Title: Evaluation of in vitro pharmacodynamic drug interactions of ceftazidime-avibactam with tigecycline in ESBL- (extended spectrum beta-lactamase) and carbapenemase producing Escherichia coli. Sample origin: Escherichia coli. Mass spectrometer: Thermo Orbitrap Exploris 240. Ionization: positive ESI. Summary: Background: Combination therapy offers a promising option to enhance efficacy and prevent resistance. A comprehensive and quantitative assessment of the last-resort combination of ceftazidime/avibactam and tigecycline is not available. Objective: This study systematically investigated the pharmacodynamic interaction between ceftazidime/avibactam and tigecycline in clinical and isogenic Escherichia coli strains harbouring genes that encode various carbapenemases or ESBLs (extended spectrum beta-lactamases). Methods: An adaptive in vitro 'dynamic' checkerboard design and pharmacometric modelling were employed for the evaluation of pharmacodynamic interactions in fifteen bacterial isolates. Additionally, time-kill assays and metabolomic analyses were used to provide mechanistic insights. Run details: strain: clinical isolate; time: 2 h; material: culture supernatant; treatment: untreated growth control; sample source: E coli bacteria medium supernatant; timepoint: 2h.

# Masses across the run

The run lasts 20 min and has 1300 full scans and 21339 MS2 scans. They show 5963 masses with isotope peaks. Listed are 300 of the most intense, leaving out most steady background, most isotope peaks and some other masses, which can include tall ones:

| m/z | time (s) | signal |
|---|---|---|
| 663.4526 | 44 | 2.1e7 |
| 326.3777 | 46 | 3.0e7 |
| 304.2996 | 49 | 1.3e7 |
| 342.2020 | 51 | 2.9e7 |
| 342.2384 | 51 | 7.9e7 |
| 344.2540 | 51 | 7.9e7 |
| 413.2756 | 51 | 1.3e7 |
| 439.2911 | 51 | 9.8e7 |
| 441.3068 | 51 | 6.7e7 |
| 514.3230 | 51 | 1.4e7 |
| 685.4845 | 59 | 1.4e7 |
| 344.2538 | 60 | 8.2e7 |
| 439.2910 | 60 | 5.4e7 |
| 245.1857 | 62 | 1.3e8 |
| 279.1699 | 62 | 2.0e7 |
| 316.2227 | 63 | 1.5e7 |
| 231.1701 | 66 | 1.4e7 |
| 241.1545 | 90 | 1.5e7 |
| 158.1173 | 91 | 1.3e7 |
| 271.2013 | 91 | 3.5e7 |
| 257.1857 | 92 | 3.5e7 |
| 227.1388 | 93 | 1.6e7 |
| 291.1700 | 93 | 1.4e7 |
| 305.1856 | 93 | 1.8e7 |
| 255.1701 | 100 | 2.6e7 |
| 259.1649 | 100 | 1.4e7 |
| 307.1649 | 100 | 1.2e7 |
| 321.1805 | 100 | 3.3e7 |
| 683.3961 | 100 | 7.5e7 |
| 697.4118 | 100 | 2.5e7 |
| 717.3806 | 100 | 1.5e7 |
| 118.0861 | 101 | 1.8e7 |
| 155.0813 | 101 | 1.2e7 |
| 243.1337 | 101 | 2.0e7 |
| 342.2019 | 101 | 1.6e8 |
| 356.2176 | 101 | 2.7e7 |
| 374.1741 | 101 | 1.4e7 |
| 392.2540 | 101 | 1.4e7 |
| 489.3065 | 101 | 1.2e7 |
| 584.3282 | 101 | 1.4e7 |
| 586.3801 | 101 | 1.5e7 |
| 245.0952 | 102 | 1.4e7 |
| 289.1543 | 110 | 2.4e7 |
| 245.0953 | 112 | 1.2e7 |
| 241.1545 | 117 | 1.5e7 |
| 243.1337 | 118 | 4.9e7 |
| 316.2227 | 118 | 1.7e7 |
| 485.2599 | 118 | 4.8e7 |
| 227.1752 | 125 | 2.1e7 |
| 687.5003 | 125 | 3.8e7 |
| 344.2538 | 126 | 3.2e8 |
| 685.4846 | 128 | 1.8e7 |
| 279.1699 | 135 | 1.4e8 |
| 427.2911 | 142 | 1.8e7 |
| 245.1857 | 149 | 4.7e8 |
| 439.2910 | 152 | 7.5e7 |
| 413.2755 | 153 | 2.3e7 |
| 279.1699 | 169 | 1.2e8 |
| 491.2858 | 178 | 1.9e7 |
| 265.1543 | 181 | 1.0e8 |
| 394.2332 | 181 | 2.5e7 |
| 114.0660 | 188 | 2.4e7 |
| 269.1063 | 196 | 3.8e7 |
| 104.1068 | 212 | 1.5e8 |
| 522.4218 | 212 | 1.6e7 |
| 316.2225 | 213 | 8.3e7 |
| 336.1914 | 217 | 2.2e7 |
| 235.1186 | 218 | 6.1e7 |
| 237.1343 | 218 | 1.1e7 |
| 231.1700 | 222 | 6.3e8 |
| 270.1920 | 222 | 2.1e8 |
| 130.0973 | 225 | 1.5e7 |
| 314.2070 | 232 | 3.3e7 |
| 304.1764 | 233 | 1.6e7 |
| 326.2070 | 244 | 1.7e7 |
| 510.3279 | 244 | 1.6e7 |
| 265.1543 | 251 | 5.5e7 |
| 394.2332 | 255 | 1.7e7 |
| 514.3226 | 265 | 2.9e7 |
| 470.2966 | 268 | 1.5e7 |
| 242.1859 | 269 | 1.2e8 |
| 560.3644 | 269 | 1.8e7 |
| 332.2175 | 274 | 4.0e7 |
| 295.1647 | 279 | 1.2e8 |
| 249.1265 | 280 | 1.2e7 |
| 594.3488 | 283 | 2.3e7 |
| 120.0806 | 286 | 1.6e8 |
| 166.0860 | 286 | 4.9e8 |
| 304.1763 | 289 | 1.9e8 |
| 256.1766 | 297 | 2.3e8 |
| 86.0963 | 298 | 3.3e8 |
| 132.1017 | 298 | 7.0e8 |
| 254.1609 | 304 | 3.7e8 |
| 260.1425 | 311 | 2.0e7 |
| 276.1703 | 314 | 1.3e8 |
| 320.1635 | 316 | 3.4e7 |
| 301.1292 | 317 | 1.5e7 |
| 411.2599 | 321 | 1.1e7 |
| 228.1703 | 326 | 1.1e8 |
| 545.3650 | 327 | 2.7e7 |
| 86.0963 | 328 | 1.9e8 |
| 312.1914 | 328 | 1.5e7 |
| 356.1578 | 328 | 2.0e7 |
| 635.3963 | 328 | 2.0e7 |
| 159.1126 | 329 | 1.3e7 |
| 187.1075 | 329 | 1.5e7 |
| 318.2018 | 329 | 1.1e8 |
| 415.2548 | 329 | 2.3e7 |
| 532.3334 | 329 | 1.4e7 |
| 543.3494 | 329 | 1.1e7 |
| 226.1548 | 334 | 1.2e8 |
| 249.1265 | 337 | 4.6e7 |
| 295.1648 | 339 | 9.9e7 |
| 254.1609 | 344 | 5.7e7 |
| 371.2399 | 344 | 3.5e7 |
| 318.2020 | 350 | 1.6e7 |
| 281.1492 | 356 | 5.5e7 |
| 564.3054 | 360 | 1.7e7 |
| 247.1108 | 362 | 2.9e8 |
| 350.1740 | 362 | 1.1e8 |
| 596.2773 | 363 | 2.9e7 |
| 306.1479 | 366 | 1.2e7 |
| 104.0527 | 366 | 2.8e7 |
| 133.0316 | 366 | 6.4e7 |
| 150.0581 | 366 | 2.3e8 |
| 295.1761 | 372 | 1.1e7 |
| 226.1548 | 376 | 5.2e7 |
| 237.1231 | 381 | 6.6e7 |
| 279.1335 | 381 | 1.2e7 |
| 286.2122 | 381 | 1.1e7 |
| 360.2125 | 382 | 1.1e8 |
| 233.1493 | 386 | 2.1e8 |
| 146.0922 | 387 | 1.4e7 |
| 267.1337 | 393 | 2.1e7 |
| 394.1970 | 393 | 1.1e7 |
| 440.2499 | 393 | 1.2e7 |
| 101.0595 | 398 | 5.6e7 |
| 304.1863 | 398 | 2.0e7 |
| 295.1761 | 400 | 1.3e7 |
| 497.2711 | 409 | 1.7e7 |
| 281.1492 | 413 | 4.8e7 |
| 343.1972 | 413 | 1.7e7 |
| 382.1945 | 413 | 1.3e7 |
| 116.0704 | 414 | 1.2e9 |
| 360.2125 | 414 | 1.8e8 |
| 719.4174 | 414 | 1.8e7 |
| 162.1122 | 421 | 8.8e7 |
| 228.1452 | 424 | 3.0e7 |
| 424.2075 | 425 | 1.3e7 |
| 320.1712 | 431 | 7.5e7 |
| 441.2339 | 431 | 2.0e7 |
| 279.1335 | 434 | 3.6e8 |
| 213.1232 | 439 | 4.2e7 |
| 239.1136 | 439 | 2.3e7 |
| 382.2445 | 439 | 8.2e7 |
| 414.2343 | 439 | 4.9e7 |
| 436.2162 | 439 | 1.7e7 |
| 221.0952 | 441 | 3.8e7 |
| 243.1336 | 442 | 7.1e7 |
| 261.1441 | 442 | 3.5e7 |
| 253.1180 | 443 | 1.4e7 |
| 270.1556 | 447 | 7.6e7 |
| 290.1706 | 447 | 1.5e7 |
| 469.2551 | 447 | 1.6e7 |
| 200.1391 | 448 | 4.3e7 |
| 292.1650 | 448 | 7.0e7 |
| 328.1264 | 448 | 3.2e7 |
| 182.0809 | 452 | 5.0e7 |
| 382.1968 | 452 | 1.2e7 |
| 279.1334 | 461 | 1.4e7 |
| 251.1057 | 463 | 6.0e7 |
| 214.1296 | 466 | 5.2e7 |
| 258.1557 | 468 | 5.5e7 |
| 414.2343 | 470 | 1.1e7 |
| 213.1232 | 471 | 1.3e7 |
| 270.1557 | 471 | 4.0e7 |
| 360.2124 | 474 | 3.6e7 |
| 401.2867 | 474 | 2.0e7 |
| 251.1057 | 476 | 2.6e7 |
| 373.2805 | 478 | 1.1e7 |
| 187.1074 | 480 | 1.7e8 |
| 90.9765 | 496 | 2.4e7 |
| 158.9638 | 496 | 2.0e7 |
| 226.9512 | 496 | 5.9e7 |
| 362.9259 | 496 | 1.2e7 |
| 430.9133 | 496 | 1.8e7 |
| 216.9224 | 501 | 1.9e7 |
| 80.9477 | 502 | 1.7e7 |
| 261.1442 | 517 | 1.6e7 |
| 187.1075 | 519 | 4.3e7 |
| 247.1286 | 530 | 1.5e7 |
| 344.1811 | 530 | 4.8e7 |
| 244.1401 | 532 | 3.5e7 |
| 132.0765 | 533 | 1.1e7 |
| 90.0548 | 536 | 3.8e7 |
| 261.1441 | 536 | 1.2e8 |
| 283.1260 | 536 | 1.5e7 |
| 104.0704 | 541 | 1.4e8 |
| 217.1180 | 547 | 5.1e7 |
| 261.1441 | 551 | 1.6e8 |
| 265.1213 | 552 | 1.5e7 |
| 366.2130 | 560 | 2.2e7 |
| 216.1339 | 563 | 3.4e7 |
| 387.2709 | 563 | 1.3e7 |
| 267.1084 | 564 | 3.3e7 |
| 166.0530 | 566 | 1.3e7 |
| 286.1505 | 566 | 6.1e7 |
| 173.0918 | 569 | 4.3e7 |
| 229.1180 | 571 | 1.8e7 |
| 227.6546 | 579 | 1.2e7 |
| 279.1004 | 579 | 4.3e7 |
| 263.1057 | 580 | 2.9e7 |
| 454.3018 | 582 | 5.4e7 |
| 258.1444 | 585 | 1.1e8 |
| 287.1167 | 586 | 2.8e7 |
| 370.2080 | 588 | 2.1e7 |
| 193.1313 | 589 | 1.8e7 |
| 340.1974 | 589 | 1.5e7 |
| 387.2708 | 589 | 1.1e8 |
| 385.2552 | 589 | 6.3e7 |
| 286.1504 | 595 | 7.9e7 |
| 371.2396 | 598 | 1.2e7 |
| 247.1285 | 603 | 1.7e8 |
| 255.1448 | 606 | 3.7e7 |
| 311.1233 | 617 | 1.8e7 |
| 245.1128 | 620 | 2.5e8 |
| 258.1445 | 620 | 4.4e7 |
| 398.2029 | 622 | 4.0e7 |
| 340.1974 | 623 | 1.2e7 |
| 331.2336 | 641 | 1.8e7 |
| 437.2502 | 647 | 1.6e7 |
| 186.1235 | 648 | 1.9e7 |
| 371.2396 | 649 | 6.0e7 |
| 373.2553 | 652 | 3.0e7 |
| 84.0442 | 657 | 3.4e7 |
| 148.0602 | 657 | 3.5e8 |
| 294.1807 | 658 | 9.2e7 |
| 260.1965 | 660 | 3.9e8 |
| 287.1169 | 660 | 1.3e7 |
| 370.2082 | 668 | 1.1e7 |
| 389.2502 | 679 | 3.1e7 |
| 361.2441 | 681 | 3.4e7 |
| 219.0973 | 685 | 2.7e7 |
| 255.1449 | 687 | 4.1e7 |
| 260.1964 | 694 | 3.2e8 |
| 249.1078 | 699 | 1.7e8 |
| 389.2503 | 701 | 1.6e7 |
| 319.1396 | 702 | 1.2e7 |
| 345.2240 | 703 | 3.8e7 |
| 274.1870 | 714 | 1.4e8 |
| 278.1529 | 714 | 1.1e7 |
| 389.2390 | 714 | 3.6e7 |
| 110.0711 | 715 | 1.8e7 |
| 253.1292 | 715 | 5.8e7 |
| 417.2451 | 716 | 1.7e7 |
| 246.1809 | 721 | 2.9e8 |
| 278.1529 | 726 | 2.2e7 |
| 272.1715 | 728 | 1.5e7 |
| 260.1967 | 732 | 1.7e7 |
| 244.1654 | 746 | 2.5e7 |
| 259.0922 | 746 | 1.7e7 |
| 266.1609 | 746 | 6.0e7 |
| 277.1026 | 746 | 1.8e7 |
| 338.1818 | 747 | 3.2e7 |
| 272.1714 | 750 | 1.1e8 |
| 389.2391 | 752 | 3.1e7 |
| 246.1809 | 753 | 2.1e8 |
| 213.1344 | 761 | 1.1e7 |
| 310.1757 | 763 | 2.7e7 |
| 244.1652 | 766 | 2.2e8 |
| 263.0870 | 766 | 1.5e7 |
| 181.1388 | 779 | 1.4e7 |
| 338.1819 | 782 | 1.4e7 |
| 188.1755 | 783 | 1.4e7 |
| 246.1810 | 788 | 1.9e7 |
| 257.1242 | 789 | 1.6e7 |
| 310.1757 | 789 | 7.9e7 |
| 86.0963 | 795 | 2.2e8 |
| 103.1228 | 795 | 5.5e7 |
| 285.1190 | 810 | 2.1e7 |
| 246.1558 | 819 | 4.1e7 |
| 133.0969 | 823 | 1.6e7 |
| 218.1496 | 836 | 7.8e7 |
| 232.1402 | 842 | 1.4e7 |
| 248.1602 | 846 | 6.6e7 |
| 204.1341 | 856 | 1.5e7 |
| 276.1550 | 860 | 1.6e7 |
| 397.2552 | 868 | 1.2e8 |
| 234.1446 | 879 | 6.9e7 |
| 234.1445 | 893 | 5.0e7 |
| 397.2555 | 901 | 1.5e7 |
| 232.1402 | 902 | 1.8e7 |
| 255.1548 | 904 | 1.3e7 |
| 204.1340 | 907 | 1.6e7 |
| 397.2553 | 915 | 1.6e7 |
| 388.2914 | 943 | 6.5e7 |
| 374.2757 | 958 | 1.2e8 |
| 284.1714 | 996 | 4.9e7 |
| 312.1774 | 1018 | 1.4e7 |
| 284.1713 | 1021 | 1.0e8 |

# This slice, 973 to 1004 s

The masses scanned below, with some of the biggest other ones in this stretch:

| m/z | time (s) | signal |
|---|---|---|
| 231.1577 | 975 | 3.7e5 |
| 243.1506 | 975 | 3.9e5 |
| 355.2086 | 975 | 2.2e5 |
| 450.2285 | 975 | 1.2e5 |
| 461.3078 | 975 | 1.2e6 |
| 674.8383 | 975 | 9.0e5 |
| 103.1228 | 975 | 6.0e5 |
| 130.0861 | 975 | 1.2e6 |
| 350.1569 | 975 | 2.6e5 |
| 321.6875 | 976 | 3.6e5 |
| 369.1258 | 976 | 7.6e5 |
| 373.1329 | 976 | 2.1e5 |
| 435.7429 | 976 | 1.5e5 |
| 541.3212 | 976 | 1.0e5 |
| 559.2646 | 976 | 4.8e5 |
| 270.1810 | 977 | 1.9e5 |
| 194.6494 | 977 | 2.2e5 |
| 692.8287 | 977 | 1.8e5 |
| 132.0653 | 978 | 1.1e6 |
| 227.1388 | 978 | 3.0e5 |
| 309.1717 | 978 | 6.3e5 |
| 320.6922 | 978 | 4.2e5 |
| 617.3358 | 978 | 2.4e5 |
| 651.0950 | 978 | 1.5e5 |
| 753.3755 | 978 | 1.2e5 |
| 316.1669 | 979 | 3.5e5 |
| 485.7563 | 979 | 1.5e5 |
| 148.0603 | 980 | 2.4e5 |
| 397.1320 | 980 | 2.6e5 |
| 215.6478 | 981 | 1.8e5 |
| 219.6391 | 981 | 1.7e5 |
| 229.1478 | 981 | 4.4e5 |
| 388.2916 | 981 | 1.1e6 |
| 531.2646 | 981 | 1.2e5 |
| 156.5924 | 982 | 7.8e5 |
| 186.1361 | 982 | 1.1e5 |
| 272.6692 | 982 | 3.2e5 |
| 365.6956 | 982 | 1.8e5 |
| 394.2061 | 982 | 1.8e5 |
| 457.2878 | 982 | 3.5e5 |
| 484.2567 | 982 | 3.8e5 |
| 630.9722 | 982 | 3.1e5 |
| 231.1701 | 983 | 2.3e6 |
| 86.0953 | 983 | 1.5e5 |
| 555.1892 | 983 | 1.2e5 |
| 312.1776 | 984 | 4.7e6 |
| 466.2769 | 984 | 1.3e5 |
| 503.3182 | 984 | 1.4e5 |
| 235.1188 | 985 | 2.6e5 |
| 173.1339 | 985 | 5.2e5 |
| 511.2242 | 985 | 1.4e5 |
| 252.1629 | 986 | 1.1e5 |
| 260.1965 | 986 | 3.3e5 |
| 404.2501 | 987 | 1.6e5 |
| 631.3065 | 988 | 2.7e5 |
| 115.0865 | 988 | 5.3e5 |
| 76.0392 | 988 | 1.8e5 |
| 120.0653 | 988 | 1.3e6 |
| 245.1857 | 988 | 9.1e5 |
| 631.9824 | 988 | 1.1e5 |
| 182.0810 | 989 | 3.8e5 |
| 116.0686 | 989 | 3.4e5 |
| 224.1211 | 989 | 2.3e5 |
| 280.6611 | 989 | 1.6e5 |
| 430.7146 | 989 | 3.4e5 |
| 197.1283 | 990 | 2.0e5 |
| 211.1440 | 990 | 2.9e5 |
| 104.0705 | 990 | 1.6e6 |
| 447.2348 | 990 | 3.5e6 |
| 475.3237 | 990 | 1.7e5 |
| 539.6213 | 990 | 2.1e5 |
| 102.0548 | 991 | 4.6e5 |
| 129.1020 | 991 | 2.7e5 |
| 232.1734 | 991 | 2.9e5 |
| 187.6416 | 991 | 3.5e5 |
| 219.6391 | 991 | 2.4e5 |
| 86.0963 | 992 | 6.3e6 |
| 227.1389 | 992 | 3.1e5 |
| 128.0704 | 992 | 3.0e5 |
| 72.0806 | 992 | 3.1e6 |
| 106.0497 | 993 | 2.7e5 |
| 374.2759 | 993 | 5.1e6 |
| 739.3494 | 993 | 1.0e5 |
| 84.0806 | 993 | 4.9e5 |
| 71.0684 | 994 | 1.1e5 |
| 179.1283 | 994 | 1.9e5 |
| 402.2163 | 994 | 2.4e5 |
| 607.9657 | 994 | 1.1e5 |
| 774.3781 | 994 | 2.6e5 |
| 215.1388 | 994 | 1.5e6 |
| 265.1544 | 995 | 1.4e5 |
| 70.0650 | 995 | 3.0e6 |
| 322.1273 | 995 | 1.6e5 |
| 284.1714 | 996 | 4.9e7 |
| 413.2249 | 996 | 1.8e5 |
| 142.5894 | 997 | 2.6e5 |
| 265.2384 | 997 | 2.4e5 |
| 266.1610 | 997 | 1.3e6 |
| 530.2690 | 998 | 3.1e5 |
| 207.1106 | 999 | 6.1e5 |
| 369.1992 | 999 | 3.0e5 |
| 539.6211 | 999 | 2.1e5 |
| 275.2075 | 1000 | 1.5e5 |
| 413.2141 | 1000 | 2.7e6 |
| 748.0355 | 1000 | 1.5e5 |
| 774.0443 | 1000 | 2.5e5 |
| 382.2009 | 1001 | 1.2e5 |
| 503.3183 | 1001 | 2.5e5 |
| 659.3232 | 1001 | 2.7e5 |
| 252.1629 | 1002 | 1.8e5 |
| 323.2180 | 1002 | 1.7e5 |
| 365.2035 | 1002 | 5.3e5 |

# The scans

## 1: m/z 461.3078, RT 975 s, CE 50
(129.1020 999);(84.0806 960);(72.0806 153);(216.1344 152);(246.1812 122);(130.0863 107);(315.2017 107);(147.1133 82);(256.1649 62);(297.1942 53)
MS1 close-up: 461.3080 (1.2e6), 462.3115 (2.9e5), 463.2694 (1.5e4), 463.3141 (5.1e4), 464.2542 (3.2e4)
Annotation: Likely formula C20H40N6O6 ([M+H]+, ion C20H41N6O6+). Class: Polypeptides.
Possible structures for C20H40N6O6 [M+H]+ (probability):
  CC(C)C(NC(=O)C(CCCCN)NC(=O)C(N)CO)C(=O)NC(CCCCN)C(=O)O (in silico) (19%)
  none of these (81%)
Assigned peaks:
  315.2017: C14H27N4O4+
  256.1649: C12H22N3O3+
  246.1812: C11H24N3O3+
  216.1344: C9H18N3O3+
  147.1133: C6H15N2O2+
  130.0863: C6H12NO2+
  129.1020: C6H13N2O+
  84.0806: C5H10N+
  72.0806: C4H10N+

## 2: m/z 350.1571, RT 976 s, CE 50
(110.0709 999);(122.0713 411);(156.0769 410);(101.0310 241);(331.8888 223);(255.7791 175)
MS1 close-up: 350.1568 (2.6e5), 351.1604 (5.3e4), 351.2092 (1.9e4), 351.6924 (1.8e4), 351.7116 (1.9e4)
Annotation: Likely formula C14H19N7O4 ([M+H]+, ion C14H20N7O4+).
Possible structures for C14H19N7O4 [M+H]+ (probability):
  NCC(=O)NC(Cc1cnc[nH]1)C(=O)NC(Cc1cnc[nH]1)C(=O)O (21%)
  NC(Cc1cnc[nH]1)C(=O)NCC(=O)NC(Cc1cnc[nH]1)C(=O)O (21%)
  none of these (58%)
Assigned peaks:
  156.0769: C6H10N3O2+
  122.0713: C6H8N3+
  110.0709: C5H8N3+

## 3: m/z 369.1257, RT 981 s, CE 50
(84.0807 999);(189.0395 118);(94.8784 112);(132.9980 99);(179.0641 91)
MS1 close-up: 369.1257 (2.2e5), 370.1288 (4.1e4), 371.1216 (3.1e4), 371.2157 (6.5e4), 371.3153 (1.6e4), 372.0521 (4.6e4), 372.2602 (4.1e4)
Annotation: Likely formula C12H24N4O5S2 ([M+H]+, ion C12H25N4O5S2+). A better scan would help confirm this.
Possible structures for C12H24N4O5S2 [M+H]+ (probability):
  NCCCCC(N)C(=O)NC(CSSCC(N)C(=O)O)C(=O)O (in silico) (17%)
  none of these (83%)
Assigned peaks:
  189.0395: C8H13OS2+
  179.0641: C9H11N2S+
  84.0807: C5H10N+

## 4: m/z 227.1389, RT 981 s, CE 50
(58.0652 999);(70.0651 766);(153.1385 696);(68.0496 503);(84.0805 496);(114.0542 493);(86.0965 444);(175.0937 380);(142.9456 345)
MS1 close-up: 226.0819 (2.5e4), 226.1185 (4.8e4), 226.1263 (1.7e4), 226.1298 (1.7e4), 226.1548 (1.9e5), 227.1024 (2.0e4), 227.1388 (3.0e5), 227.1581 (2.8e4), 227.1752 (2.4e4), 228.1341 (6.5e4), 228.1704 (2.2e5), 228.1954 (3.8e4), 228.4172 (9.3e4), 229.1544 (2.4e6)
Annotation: Likely formula C11H18N2O3 ([M+H]+, ion C11H19N2O3+).
Assigned peaks:
  153.1385: C9H17N2+ (C2H2O3 lost)
  114.0542: C5H8NO2+
  86.0965: C5H12N+
  84.0805: C5H10N+
  70.0651: C4H8N+
  68.0496: C4H6N+
  58.0652: C3H8N+

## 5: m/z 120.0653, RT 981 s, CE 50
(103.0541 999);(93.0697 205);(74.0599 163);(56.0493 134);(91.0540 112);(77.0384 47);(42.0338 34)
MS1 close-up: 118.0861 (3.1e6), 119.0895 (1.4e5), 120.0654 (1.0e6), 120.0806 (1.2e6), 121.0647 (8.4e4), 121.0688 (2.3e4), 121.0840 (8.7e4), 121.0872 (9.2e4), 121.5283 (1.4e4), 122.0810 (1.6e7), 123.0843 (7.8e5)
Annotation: Ion formula C4H10NO3+; adduct and structure open. The spectrum may be mixed.

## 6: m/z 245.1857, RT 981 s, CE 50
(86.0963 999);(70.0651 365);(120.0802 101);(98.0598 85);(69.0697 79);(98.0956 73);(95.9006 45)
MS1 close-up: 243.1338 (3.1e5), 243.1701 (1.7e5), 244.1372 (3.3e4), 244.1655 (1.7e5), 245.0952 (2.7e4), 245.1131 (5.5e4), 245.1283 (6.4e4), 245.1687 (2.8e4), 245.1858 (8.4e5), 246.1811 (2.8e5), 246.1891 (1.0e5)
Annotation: [M+H]+ of C12H24N2O3; a weak lead is H-Leu-Ile-OH, CCC(C)C(NC(=O)C(N)CC(C)C)C(=O)O or something close to it.
Assigned peaks:
  120.0802: C8H10N+
  98.0956: C6H12N+
  98.0598: C5H8NO+
  86.0963: C5H12N+
  70.0651: C4H8N+
  69.0697: C5H9+

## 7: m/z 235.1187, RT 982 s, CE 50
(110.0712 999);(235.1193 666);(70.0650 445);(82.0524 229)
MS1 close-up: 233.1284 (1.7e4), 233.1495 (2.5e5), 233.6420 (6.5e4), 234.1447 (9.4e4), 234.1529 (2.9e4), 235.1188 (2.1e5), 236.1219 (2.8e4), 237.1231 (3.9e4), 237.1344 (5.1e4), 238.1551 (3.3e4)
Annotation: Likely Cyclo(his-pro), O=C1C(Cc2cnc[nH]2)N=C(O)C2CCCN12 (C11H14N4O2, [M+H]+).
Possible structures for C11H14N4O2 [M+H]+ (probability):
  Cyclo(his-pro), O=C1C(Cc2cnc[nH]2)N=C(O)C2CCCN12 (85%)
  none of these (15%)
Assigned peaks:
  235.1193: C11H15N4O2+ (precursor)
  110.0712: C5H8N3+ histidine immonium
  70.0650: C4H8N+ pyrrolinium (proline/pyrrolidine immonium)

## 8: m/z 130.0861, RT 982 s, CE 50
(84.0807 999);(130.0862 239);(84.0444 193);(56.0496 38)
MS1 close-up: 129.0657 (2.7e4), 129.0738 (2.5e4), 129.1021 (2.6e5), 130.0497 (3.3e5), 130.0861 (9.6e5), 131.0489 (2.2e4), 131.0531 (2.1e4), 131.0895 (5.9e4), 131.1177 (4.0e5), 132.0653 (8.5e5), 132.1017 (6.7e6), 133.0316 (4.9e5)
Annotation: [M+H]+ of C6H11NO2; best candidate, uncertain: Pipecolic acid, O=C(O)C1CCCCN1.
Possible structures for C6H11NO2 [M+H]+ (probability):
  Pipecolic acid, O=C(O)C1CCCCN1 (70%)
  none of these (30%)
Assigned peaks:
  130.0862: C6H12NO2+ (precursor)
  84.0807: C5H10N+ (CH2O2 lost)
  84.0444: C4H6NO+ (C2H6O lost)

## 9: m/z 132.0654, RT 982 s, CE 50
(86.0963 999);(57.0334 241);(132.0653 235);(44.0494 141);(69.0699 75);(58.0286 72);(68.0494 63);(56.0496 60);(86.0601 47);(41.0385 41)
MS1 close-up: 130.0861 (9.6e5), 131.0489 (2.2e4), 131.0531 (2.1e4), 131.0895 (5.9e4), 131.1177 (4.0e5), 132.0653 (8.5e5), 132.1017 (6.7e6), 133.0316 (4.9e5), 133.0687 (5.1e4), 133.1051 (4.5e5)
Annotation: Ion formula C5H10NO3+; adduct and structure open. Some main peaks are unassigned, so the spectrum may be mixed. The spectrum may be mixed.

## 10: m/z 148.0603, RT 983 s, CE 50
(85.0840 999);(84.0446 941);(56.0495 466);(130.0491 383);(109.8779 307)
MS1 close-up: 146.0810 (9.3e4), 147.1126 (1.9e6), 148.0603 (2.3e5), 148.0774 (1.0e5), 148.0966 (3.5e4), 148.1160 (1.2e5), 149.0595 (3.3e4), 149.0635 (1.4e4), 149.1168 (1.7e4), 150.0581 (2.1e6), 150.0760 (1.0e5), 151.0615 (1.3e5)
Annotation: Ion formula C5H10NO4+; adduct and structure open. May be an in-source fragment. The spectrum may be mixed.
Assigned peaks:
  130.0491: C5H8NO3+ (H2O lost)
  84.0446: C4H6NO+ (CH2O2 + H2O lost)
  56.0495: C3H6N+ (C2H4O4 lost)

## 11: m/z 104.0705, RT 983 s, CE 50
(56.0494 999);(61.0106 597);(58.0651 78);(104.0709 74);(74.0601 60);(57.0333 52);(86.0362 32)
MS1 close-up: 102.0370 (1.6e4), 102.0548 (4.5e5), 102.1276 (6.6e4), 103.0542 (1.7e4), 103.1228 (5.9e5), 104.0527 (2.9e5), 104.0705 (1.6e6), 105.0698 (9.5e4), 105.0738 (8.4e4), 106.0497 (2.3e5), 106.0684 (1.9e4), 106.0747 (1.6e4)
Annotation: Likely formula C4H9NO2 ([M+H]+, ion C4H10NO2+).
Possible structures for C4H9NO2 [M+H]+ (probability):
  (3-aminooxetan-3-yl)methanol, NC1(CO)COC1 (11%)
  none of these (89%)
Assigned peaks:
  104.0709: C4H10NO2+ (precursor)
  74.0601: C3H8NO+ (CH2O lost)
  58.0651: C3H8N+ (CH2O2 lost)
  57.0333: C3H5O+ (CH5NO lost)
  56.0494: C3H6N+ (CH4O2 lost)

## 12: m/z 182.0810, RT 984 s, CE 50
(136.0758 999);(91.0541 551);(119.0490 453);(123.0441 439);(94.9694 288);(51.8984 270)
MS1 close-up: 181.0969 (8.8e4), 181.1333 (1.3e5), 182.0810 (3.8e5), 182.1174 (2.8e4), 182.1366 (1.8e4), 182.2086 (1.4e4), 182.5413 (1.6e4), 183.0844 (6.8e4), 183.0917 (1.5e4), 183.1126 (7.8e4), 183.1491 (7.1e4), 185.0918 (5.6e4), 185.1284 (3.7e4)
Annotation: Likely Tyrosine, NC(Cc1ccc(O)cc1)C(=O)O (C9H11NO3, [M+H]+).
Possible structures for C9H11NO3 [M+H]+ (probability):
  Tyrosine, NC(Cc1ccc(O)cc1)C(=O)O (89%)
  none of these (11%)
Assigned peaks:
  136.0758: C8H10NO+ tyrosine immonium
  123.0441: C7H7O2+ (C2H5NO lost)
  119.0490: C8H7O+ (CH5NO2 lost)
  91.0541: C7H7+ benzyl/tropylium

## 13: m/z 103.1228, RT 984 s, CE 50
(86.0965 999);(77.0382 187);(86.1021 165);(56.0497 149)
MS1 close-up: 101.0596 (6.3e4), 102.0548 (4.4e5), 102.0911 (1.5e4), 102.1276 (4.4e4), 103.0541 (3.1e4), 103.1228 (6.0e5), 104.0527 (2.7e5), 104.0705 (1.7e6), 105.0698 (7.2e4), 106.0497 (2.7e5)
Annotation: Likely Cadaverine, NCCCCCN (C5H14N2, [M+H]+).
Possible structures for C5H14N2 [M+H]+ (probability):
  Cadaverine, NCCCCCN (84%)
  none of these (16%)
Assigned peaks:
  86.0965: C5H12N+ (NH3 lost)
  56.0497: C3H6N+

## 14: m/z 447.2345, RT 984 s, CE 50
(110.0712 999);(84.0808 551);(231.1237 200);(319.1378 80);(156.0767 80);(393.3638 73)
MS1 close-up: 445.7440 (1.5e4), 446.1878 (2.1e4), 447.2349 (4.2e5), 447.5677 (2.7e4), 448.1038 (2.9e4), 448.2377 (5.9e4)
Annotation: Likely NCCCCC(N)C(=O)NC(Cc1cnc[nH]1)C(=O)NC(Cc1ccc(O)cc1)C(=O)O or a close isomer (C21H30N6O5, [M+H]+).
Assigned peaks:
  231.1237: C12H15N4O+
  156.0767: C6H10N3O2+
  110.0712: C5H8N3+
  84.0808: C5H10N+

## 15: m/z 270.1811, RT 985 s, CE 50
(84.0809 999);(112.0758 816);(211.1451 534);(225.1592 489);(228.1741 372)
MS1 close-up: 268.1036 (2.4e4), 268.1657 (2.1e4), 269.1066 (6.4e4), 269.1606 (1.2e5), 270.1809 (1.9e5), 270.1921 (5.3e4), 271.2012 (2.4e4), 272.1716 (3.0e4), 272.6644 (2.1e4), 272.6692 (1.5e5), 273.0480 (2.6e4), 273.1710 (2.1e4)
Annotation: Ion formula C13H24N3O3+; adduct and structure open. A better scan would help confirm this.
Assigned peaks:
  225.1592: C12H21N2O2+ (CH3NO lost)
  112.0758: C6H10NO+
  84.0809: C5H10N+

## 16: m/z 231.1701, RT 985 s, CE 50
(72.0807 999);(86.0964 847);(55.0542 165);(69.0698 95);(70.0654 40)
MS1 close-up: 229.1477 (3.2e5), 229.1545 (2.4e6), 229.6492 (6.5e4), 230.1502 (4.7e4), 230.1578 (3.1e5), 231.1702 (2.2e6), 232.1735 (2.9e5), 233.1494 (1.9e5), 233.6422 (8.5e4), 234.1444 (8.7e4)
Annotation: [M+H]+ of C11H22N2O3; a weak lead is ValylIsoleucine, CCC(C)C(NC(=O)C(N)C(C)C)C(=O)O or something close to it. Class: Carboxylic acids and derivatives.
Assigned peaks:
  86.0964: C5H12N+
  72.0807: C4H10N+
  69.0698: C5H9+
  55.0542: C4H7+

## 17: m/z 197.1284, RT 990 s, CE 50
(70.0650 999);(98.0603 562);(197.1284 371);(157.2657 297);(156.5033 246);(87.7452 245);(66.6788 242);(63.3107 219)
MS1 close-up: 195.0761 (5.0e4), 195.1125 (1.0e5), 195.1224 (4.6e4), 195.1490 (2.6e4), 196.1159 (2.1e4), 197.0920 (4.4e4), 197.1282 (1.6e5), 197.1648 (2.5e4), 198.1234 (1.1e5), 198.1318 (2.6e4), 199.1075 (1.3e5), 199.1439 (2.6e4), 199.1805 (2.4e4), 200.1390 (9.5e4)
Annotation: Ion formula C10H17N2O2+; adduct and structure open. A better scan would help confirm this.
Assigned peaks:
  197.1284: C10H17N2O2+ (precursor)
  98.0603: C5H8NO+ (C5H9NO lost)
  70.0650: C4H8N+

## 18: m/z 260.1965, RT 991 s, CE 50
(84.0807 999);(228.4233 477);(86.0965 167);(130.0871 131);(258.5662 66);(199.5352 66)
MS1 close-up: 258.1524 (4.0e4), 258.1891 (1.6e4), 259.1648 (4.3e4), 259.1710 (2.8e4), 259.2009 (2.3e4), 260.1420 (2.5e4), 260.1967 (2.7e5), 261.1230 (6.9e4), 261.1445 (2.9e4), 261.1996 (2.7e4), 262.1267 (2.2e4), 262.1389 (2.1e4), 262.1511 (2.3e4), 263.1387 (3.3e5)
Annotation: Likely formula C12H25N3O3 ([M+H]+, ion C12H26N3O3+).
Assigned peaks:
  130.0871: C6H12NO2+
  86.0965: C5H12N+
  84.0807: C5H10N+

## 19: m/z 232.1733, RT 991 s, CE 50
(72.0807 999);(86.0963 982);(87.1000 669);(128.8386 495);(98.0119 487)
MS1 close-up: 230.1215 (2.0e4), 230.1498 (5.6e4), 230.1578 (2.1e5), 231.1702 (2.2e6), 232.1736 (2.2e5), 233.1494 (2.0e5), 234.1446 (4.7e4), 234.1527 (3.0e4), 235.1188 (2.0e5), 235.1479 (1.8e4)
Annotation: [M+H]+ of C11H22N2O3; a weak lead is ValylIsoleucine, CCC(C)C(NC(=O)C(N)C(C)C)C(=O)O or something close to it. The selected precursor is its M+1 isotope peak.

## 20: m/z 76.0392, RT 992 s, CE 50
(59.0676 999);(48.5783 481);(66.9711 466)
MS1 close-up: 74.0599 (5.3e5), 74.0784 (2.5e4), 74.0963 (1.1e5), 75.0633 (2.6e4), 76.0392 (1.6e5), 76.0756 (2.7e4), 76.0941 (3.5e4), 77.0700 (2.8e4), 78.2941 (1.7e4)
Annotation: Best ion formula, uncertain: C2H6NO2+. A better scan would help confirm this. Some main peaks are unassigned, so the spectrum may be mixed.

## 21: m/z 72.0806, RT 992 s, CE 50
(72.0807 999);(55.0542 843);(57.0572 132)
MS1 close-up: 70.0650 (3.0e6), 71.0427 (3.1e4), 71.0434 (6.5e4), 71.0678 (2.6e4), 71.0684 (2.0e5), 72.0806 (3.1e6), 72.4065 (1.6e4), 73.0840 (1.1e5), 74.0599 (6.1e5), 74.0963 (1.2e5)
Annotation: Ion formula C4H10N+; adduct and structure open. May be an in-source fragment.
Assigned peaks:
  72.0807: C4H10N+ (precursor)
  55.0542: C4H7+ (NH3 lost)

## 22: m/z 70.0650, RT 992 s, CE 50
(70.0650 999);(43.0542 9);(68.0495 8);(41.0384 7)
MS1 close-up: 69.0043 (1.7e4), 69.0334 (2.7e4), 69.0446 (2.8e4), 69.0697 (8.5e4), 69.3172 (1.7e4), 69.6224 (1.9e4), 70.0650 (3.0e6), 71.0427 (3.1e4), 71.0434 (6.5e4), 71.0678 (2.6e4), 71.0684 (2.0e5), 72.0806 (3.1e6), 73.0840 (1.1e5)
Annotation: Ion formula C4H8N+; adduct and structure open.
Assigned peaks:
  70.0650: C4H8N+ (precursor)
  43.0542: C3H7+ (HCN lost)
  41.0384: C3H5+ (CH3N lost)

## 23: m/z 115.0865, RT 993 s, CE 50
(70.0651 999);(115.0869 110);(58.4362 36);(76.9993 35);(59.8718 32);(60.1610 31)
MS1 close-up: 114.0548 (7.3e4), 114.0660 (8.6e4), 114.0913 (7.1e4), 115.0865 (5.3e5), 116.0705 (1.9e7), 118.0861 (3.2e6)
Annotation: Ion formula C5H11N2O+; adduct and structure open. A better scan would help confirm this.
Assigned peaks:
  115.0869: C5H11N2O+ (precursor)
  70.0651: C4H8N+ (CH3NO lost)

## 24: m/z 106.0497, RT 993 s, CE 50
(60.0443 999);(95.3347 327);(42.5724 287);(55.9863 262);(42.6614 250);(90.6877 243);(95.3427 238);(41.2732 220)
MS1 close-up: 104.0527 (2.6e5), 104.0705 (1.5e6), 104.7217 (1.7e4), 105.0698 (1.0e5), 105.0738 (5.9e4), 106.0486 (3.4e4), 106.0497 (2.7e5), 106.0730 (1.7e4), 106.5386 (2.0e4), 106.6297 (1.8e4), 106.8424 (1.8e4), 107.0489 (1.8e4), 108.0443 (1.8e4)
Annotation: Ion formula C3H8NO3+; adduct and structure open. A better scan would help confirm this. Some main peaks are unassigned, so the spectrum may be mixed.

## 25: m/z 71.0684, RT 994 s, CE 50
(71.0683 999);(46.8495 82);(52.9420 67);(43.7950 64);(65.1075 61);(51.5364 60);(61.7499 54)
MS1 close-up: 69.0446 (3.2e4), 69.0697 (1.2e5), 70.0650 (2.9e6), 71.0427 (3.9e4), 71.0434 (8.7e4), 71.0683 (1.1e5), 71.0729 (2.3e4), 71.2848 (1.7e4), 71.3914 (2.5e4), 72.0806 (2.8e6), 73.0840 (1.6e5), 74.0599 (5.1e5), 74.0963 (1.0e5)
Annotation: Ion formula C4H8N+; adduct and structure open. The selected precursor is its M+1 isotope peak. The spectrum may be mixed.

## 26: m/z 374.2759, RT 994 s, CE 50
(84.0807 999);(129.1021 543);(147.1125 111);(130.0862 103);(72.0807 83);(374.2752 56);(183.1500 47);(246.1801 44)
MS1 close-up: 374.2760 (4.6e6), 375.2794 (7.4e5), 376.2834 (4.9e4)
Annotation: [M+H]+ of C17H35N5O4; a weak lead is lysylvalyllysine, CC(C)C(NC(=O)C(N)CCCCN)C(=O)NC(CCCCN)C(=O)O or something close to it.
Assigned peaks:
  374.2752: C17H36N5O4+ (precursor)
  246.1801: C11H24N3O3+
  183.1500: C10H19N2O+
  147.1125: C6H15N2O2+
  130.0862: C6H12NO2+
  129.1021: C6H13N2O+
  84.0807: C5H10N+
  72.0807: C4H10N+

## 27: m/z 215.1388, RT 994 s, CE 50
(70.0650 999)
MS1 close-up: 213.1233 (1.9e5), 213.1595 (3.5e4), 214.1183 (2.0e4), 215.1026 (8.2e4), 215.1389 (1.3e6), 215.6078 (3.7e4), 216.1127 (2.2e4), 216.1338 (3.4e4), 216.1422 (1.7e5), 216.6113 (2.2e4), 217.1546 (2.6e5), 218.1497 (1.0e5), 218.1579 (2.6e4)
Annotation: Likely H-Pro-Val-OH, CC(C)C(NC(=O)C1CCCN1)C(=O)O or a close isomer (C10H18N2O3, [M+H]+). Class: Carboxylic acids and derivatives.
Assigned peaks:
  70.0650: C4H8N+

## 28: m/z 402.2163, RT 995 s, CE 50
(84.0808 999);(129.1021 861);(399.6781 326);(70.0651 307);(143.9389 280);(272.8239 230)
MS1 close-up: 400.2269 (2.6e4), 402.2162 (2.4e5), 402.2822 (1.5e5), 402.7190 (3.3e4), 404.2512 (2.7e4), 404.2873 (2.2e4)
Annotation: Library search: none. No confident formula. Low-mass fragments fit 129.1021 C6H13N2O+, 84.0808 C5H10N+, 70.0651 C4H8N+.

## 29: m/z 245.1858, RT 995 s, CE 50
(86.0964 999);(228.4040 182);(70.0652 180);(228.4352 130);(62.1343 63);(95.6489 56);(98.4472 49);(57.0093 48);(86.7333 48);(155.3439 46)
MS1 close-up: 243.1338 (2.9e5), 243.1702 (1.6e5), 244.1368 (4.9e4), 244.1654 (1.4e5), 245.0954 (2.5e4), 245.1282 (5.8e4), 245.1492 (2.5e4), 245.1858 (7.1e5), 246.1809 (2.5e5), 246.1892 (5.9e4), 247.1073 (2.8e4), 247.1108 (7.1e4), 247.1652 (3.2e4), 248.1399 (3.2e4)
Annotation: Likely formula C12H24N2O3 ([M+H]+, ion C12H25N2O3+).
Possible structures for C12H24N2O3 [M+H]+ (probability):
  Leucylleucine, CC(C)CC(N)C(=O)NC(CC(C)C)C(=O)O (6%)
  H-Leu-Ile-OH, CCC(C)C(NC(=O)C(N)CC(C)C)C(=O)O (4%)
  Isoleucylisoleucine, CCC(C)C(N)C(=O)NC(C(=O)O)C(C)CC (3%)
  H-Ile-Leu-OH, CCC(C)C(N)C(=O)NC(CC(C)C)C(=O)O (3%)
  none of these (84%)
Assigned peaks:
  86.0964: C5H12N+
  70.0652: C4H8N+

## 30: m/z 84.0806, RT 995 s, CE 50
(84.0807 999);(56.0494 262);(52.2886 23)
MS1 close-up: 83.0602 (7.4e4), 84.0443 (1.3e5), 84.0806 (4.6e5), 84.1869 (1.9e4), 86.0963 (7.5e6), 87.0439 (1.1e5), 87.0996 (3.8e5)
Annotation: Ion formula C5H10N+; adduct and structure open. A better scan would help confirm this.
Possible structures for C5H11NO [M+H-H2O]+ (probability):
  Prolinol, OCC1CCCN1 (16%)
  none of these (84%)
Assigned peaks:
  84.0807: C5H10N+ (precursor)
  56.0494: C3H6N+ (C2H4 lost)

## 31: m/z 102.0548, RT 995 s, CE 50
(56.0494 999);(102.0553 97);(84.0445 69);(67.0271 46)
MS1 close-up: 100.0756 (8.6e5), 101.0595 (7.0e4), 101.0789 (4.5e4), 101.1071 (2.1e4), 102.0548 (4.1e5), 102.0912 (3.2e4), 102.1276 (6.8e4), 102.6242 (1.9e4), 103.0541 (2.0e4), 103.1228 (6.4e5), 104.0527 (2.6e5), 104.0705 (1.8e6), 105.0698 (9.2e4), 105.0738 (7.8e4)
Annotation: Ion formula C4H8NO2+; adduct and structure open. May be an in-source fragment.
Assigned peaks:
  102.0553: C4H8NO2+ (precursor)
  84.0445: C4H6NO+ (H2O lost)
  56.0494: C3H6N+ (CH2O2 lost)

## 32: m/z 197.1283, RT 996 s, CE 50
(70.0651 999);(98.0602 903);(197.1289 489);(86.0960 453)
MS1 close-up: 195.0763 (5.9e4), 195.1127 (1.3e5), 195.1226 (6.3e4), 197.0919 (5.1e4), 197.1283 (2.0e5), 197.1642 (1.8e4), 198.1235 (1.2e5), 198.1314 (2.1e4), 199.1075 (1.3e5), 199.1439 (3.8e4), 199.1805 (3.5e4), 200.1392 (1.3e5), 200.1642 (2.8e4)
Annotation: Ion formula C10H17N2O2+; adduct and structure open. May be an in-source fragment.
Assigned peaks:
  197.1289: C10H17N2O2+ (precursor)
  98.0602: C5H8NO+ (C5H9NO lost)
  86.0960: C5H12N+
  70.0651: C4H8N+

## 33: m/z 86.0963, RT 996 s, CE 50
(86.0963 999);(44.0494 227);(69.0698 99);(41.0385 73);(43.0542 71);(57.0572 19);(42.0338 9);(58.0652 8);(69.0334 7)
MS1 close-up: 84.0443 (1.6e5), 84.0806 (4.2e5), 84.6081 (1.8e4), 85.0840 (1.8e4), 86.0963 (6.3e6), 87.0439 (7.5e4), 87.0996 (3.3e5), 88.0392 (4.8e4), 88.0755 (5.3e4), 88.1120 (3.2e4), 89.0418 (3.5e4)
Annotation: Ion formula C5H12N+; adduct and structure open.
Assigned peaks:
  86.0963: C5H12N+ (precursor)
  69.0698: C5H9+ (NH3 lost)
  44.0494: C2H6N+ (C3H6 lost)
  43.0542: C3H7+ (C2H5N lost)
  41.0385: C3H5+ (C2H7N lost)

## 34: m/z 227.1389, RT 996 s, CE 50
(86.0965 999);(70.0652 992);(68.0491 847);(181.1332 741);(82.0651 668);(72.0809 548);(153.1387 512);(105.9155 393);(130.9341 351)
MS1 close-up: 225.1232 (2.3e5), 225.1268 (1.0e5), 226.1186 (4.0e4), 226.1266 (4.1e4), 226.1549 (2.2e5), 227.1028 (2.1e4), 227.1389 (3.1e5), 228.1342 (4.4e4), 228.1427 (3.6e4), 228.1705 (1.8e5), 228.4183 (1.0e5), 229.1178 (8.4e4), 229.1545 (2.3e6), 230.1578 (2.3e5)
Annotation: Likely formula C11H18N2O3 ([M+H]+, ion C11H19N2O3+).
Possible structures for C11H18N2O3 [M+H]+ (probability):
  cyclo(L-Leu-L-4-Hyp), CC(C)CC1NC(=O)C2CC(O)CN2C1=O (12%)
  CC(C)CC1NC(=O)C2C(O)CCN2C1=O (10%)
  CCC(C)C1NC(=O)C2C(O)CCN2C1=O (7%)
  CCC(C)C1NC(=O)C2CCC(O)N2C1=O (4%)
  Staphyloamide A, CCC(C)C1NC(=O)C2(O)CCCN2C1=O (4%)
  none of these (63%)
Assigned peaks:
  181.1332: C10H17N2O+ (CH2O2 lost)
  153.1387: C9H17N2+ (C2H2O3 lost)
  86.0965: C5H12N+
  82.0651: C5H8N+
  72.0809: C4H10N+
  70.0652: C4H8N+
  68.0491: C4H6N+

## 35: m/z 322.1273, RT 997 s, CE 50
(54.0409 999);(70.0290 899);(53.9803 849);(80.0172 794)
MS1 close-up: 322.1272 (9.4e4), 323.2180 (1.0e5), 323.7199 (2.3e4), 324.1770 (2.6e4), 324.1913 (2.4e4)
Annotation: Ion formula C12H21KN5O3+; adduct and structure open. Another ion of the same compound would help confirm this. Some main peaks are unassigned, so the spectrum may be mixed.

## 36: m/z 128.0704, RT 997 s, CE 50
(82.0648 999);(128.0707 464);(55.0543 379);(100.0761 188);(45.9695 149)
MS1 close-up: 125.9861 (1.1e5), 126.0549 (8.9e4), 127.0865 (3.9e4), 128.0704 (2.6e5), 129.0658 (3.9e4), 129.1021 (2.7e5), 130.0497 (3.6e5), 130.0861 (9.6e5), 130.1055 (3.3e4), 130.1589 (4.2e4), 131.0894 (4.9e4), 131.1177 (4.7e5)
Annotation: Ion formula C6H10NO2+; adduct and structure open.
Possible structures (probability):
  O=C(O)C1=NCCCC1 as [M+H]+ (31%)
  Isoguvacine, O=C(O)C1=CCNCC1 as [M+H]+ (7%)
  O=C(O)C1CCC(O)CN1 as [M+H-H2O]+ (4%)
  4-Methylene-proline, C=C1CNC(C(=O)O)C1 as [M+H]+ (4%)
  none of these (54%)
Assigned peaks:
  128.0707: C6H10NO2+ (precursor)
  100.0761: C5H10NO+ (CO lost)
  82.0648: C5H8N+ (CH2O2 lost)
  55.0543: C4H7+ (C2H3NO2 lost)

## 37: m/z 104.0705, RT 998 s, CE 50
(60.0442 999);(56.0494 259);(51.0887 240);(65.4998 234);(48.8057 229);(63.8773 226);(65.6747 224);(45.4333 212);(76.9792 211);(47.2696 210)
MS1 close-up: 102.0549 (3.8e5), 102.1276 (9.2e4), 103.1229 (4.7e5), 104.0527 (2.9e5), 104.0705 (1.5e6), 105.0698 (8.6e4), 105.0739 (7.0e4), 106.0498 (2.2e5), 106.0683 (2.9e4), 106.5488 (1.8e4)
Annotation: Likely formula C4H9NO2 ([M+H]+, ion C4H10NO2+). Some main peaks are unassigned, so the spectrum may be mixed.

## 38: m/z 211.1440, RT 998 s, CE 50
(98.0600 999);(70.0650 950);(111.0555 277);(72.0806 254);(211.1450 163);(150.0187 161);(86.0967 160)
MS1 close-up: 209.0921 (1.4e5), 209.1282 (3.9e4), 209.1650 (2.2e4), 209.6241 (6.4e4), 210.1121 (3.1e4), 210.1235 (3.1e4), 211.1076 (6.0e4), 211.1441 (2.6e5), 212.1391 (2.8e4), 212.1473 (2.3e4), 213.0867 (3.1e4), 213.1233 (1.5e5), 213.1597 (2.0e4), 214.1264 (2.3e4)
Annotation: Ion formula C11H19N2O2+; adduct and structure open.
Assigned peaks:
  211.1450: C11H19N2O2+ (precursor)
  111.0555: C5H7N2O+
  98.0600: C5H8NO+
  86.0967: C5H12N+
  72.0806: C4H10N+
  70.0650: C4H8N+

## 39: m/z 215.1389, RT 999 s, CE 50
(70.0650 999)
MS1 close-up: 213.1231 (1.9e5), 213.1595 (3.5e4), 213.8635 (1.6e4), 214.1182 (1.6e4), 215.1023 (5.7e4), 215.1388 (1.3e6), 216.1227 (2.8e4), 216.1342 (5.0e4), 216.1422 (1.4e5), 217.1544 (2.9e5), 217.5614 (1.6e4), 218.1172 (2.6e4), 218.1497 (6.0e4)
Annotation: Likely formula C10H18N2O3 ([M+H]+, ion C10H19N2O3+).
Possible structures for C10H18N2O3 [M+H]+ (probability):
  H-Pro-Val-OH, CC(C)C(NC(=O)C1CCCN1)C(=O)O (41%)
  none of these (59%)
Assigned peaks:
  70.0650: C4H8N+

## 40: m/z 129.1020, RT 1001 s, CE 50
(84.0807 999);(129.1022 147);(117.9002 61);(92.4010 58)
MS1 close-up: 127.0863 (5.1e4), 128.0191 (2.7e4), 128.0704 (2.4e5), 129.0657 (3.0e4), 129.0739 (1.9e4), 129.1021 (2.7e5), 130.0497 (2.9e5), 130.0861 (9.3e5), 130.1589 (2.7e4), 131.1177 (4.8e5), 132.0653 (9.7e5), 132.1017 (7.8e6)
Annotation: Likely formula C6H12N2O ([M+H]+, ion C6H13N2O+). A better scan would help confirm this.
Possible structures for C6H12N2O [M+H]+ (probability):
  NC1CCCCNC1=O (31%)
  none of these (69%)
Assigned peaks:
  129.1022: C6H13N2O+ (precursor)
  84.0807: C5H10N+ (CH3NO lost)

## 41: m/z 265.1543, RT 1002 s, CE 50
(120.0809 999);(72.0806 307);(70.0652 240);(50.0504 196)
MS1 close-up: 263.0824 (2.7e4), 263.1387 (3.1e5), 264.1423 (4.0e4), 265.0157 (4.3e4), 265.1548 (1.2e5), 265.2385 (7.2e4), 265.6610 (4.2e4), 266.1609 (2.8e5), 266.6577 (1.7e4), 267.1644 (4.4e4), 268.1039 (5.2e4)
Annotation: Likely Phenylalanylvaline, CC(C)C(NC(=O)C(N)Cc1ccccc1)C(=O)O or a close isomer (C14H20N2O3, [M+H]+). Class: Carboxylic acids and derivatives.
Possible structures for C14H20N2O3 [M+H]+ (probability):
  Phenylalanylvaline, CC(C)C(NC(=O)C(N)Cc1ccccc1)C(=O)O (15%)
  Valylphenylalanine, CC(C)C(N)C(=O)NC(Cc1ccccc1)C(=O)O (8%)
  none of these (77%)
Assigned peaks:
  120.0809: C8H10N+
  72.0806: C4H10N+
  70.0652: C4H8N+

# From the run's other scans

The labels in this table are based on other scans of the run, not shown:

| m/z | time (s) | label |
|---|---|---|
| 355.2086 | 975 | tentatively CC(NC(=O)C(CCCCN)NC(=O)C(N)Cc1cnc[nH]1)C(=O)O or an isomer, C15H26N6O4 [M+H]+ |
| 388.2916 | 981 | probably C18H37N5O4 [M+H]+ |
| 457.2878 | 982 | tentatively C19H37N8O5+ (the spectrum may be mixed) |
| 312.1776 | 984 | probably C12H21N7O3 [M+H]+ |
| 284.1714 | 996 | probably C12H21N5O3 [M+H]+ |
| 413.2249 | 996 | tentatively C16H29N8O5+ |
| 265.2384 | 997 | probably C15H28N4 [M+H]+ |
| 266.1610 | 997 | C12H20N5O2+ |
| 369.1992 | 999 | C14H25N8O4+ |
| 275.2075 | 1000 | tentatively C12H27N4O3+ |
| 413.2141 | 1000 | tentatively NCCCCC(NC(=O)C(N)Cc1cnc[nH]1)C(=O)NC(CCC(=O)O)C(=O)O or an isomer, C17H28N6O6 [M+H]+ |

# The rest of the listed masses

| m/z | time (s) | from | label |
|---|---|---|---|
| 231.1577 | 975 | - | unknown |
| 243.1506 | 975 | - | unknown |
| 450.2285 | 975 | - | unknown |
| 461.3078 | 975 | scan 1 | probably C20H40N6O6 [M+H]+ |
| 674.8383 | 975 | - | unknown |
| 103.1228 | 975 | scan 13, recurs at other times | likely Cadaverine, C5H14N2 [M+H]+ (perhaps background, or a peak's tail) |
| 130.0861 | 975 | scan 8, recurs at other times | tentatively Pipecolic acid, C6H11NO2 [M+H]+ (perhaps background, or a peak's tail) |
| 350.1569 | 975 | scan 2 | probably C14H19N7O4 [M+H]+ |
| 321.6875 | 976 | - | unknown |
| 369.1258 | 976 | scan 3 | probably C12H24N4O5S2 [M+H]+ |
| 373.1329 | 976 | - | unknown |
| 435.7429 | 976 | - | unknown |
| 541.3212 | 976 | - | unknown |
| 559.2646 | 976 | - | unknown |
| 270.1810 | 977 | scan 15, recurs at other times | probably C13H24N3O3+ (perhaps background, or a peak's tail) |
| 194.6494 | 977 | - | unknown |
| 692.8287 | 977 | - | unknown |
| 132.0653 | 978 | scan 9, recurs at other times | probably C5H10NO3+ (the spectrum may be mixed) (perhaps background, or a peak's tail) |
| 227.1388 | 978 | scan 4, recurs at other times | probably C11H18N2O3 [M+H]+ (perhaps background, or a peak's tail) |
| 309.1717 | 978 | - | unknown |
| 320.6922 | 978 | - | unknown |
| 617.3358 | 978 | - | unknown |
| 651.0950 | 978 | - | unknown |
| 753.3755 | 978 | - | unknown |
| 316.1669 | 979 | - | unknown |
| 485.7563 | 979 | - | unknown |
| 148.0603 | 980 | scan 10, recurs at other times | C5H10NO4+ (the spectrum may be mixed) (perhaps background, or a peak's tail) |
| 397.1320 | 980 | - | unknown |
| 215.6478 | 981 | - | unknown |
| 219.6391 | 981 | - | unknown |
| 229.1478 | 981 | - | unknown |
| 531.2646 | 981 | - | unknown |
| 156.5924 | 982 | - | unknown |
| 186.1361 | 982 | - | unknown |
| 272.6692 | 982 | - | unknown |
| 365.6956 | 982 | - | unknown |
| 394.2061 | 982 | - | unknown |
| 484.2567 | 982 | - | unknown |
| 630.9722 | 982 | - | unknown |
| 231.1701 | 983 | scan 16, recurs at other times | tentatively ValylIsoleucine or an isomer, C11H22N2O3 [M+H]+ (perhaps background, or a peak's tail) |
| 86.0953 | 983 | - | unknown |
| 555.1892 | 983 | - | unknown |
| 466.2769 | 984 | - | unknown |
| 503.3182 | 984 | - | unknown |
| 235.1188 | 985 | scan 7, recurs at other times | likely Cyclo(his-pro), C11H14N4O2 [M+H]+ (perhaps background, or a peak's tail) |
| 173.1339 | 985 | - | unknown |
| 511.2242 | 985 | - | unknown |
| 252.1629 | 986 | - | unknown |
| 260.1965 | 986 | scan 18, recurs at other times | probably C12H25N3O3 [M+H]+ (perhaps background, or a peak's tail) |
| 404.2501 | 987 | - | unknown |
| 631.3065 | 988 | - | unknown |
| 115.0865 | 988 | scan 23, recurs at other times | probably C5H11N2O+ (perhaps background, or a peak's tail) |
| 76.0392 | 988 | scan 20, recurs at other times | tentatively C2H6NO2+ (the spectrum may be mixed) (perhaps background, or a peak's tail) |
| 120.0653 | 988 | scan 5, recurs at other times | probably C4H10NO3+ (the spectrum may be mixed) (perhaps background, or a peak's tail) |
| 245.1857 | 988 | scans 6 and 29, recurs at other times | tentatively H-Leu-Ile-OH or an isomer, C12H24N2O3 [M+H]+ (perhaps background, or a peak's tail) |
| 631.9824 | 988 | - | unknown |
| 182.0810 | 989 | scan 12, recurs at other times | likely Tyrosine, C9H11NO3 [M+H]+ (perhaps background, or a peak's tail) |
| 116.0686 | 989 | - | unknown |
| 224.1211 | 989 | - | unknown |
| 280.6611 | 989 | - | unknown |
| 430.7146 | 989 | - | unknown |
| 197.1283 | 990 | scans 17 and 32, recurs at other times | probably C10H17N2O2+ (perhaps background, or a peak's tail) |
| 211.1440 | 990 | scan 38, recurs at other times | C11H19N2O2+ (perhaps background, or a peak's tail) |
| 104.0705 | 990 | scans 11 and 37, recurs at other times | probably C4H9NO2 [M+H]+ (perhaps background, or a peak's tail) |
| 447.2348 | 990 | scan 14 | likely NCCCCC(N)C(=O)NC(Cc1cnc[nH]1)C(=O)NC(Cc1ccc(O)cc1)C(=O)O or an isomer, C21H30N6O5 [M+H]+ |
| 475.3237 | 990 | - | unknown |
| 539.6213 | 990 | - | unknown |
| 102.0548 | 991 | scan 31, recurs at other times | C4H8NO2+ (perhaps background, or a peak's tail) |
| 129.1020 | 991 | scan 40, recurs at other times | probably C6H12N2O [M+H]+ (perhaps background, or a peak's tail) |
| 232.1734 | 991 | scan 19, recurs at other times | perhaps an isotope peak of C11H23N2O3+ (perhaps background, or a peak's tail) |
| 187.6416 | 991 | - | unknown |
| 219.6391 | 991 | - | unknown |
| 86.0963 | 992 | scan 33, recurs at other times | C5H12N+ (perhaps background, or a peak's tail) |
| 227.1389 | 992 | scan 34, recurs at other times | probably C11H18N2O3 [M+H]+ (perhaps background, or a peak's tail) |
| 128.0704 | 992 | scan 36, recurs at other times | C6H10NO2+ (perhaps background, or a peak's tail) |
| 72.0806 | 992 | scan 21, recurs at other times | C4H10N+ (perhaps background, or a peak's tail) |
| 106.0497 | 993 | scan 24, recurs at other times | probably C3H8NO3+ (the spectrum may be mixed) (perhaps background, or a peak's tail) |
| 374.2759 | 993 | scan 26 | tentatively lysylvalyllysine or an isomer, C17H35N5O4 [M+H]+ |
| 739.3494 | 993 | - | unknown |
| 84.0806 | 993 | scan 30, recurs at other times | probably C5H10N+ (perhaps background, or a peak's tail) |
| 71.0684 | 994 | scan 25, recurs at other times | perhaps an isotope peak of C4H8N+ (perhaps background, or a peak's tail) |
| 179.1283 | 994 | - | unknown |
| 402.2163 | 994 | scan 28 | unknown |
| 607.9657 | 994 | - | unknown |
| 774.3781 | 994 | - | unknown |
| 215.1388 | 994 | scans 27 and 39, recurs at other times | likely H-Pro-Val-OH or an isomer, C10H18N2O3 [M+H]+ (perhaps background, or a peak's tail) |
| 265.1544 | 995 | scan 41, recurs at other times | likely Phenylalanylvaline or an isomer, C14H20N2O3 [M+H]+ (perhaps background, or a peak's tail) |
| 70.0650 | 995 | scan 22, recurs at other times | C4H8N+ (perhaps background, or a peak's tail) |
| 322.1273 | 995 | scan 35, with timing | probably [M+K]+ of the molecule that gives 284.1714 (C12H21N5O3) |
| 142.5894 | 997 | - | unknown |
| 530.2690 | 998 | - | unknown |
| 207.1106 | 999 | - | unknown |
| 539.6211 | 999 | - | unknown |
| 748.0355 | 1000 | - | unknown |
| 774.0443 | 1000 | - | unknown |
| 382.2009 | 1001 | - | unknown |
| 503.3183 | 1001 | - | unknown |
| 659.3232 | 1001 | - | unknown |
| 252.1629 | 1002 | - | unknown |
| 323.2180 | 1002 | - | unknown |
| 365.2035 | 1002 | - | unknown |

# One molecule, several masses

- At 996 s, 2 masses probably come from one molecule, C12H21N5O3: 284.1714 [M+H]+ and 322.1273 [M+K]+.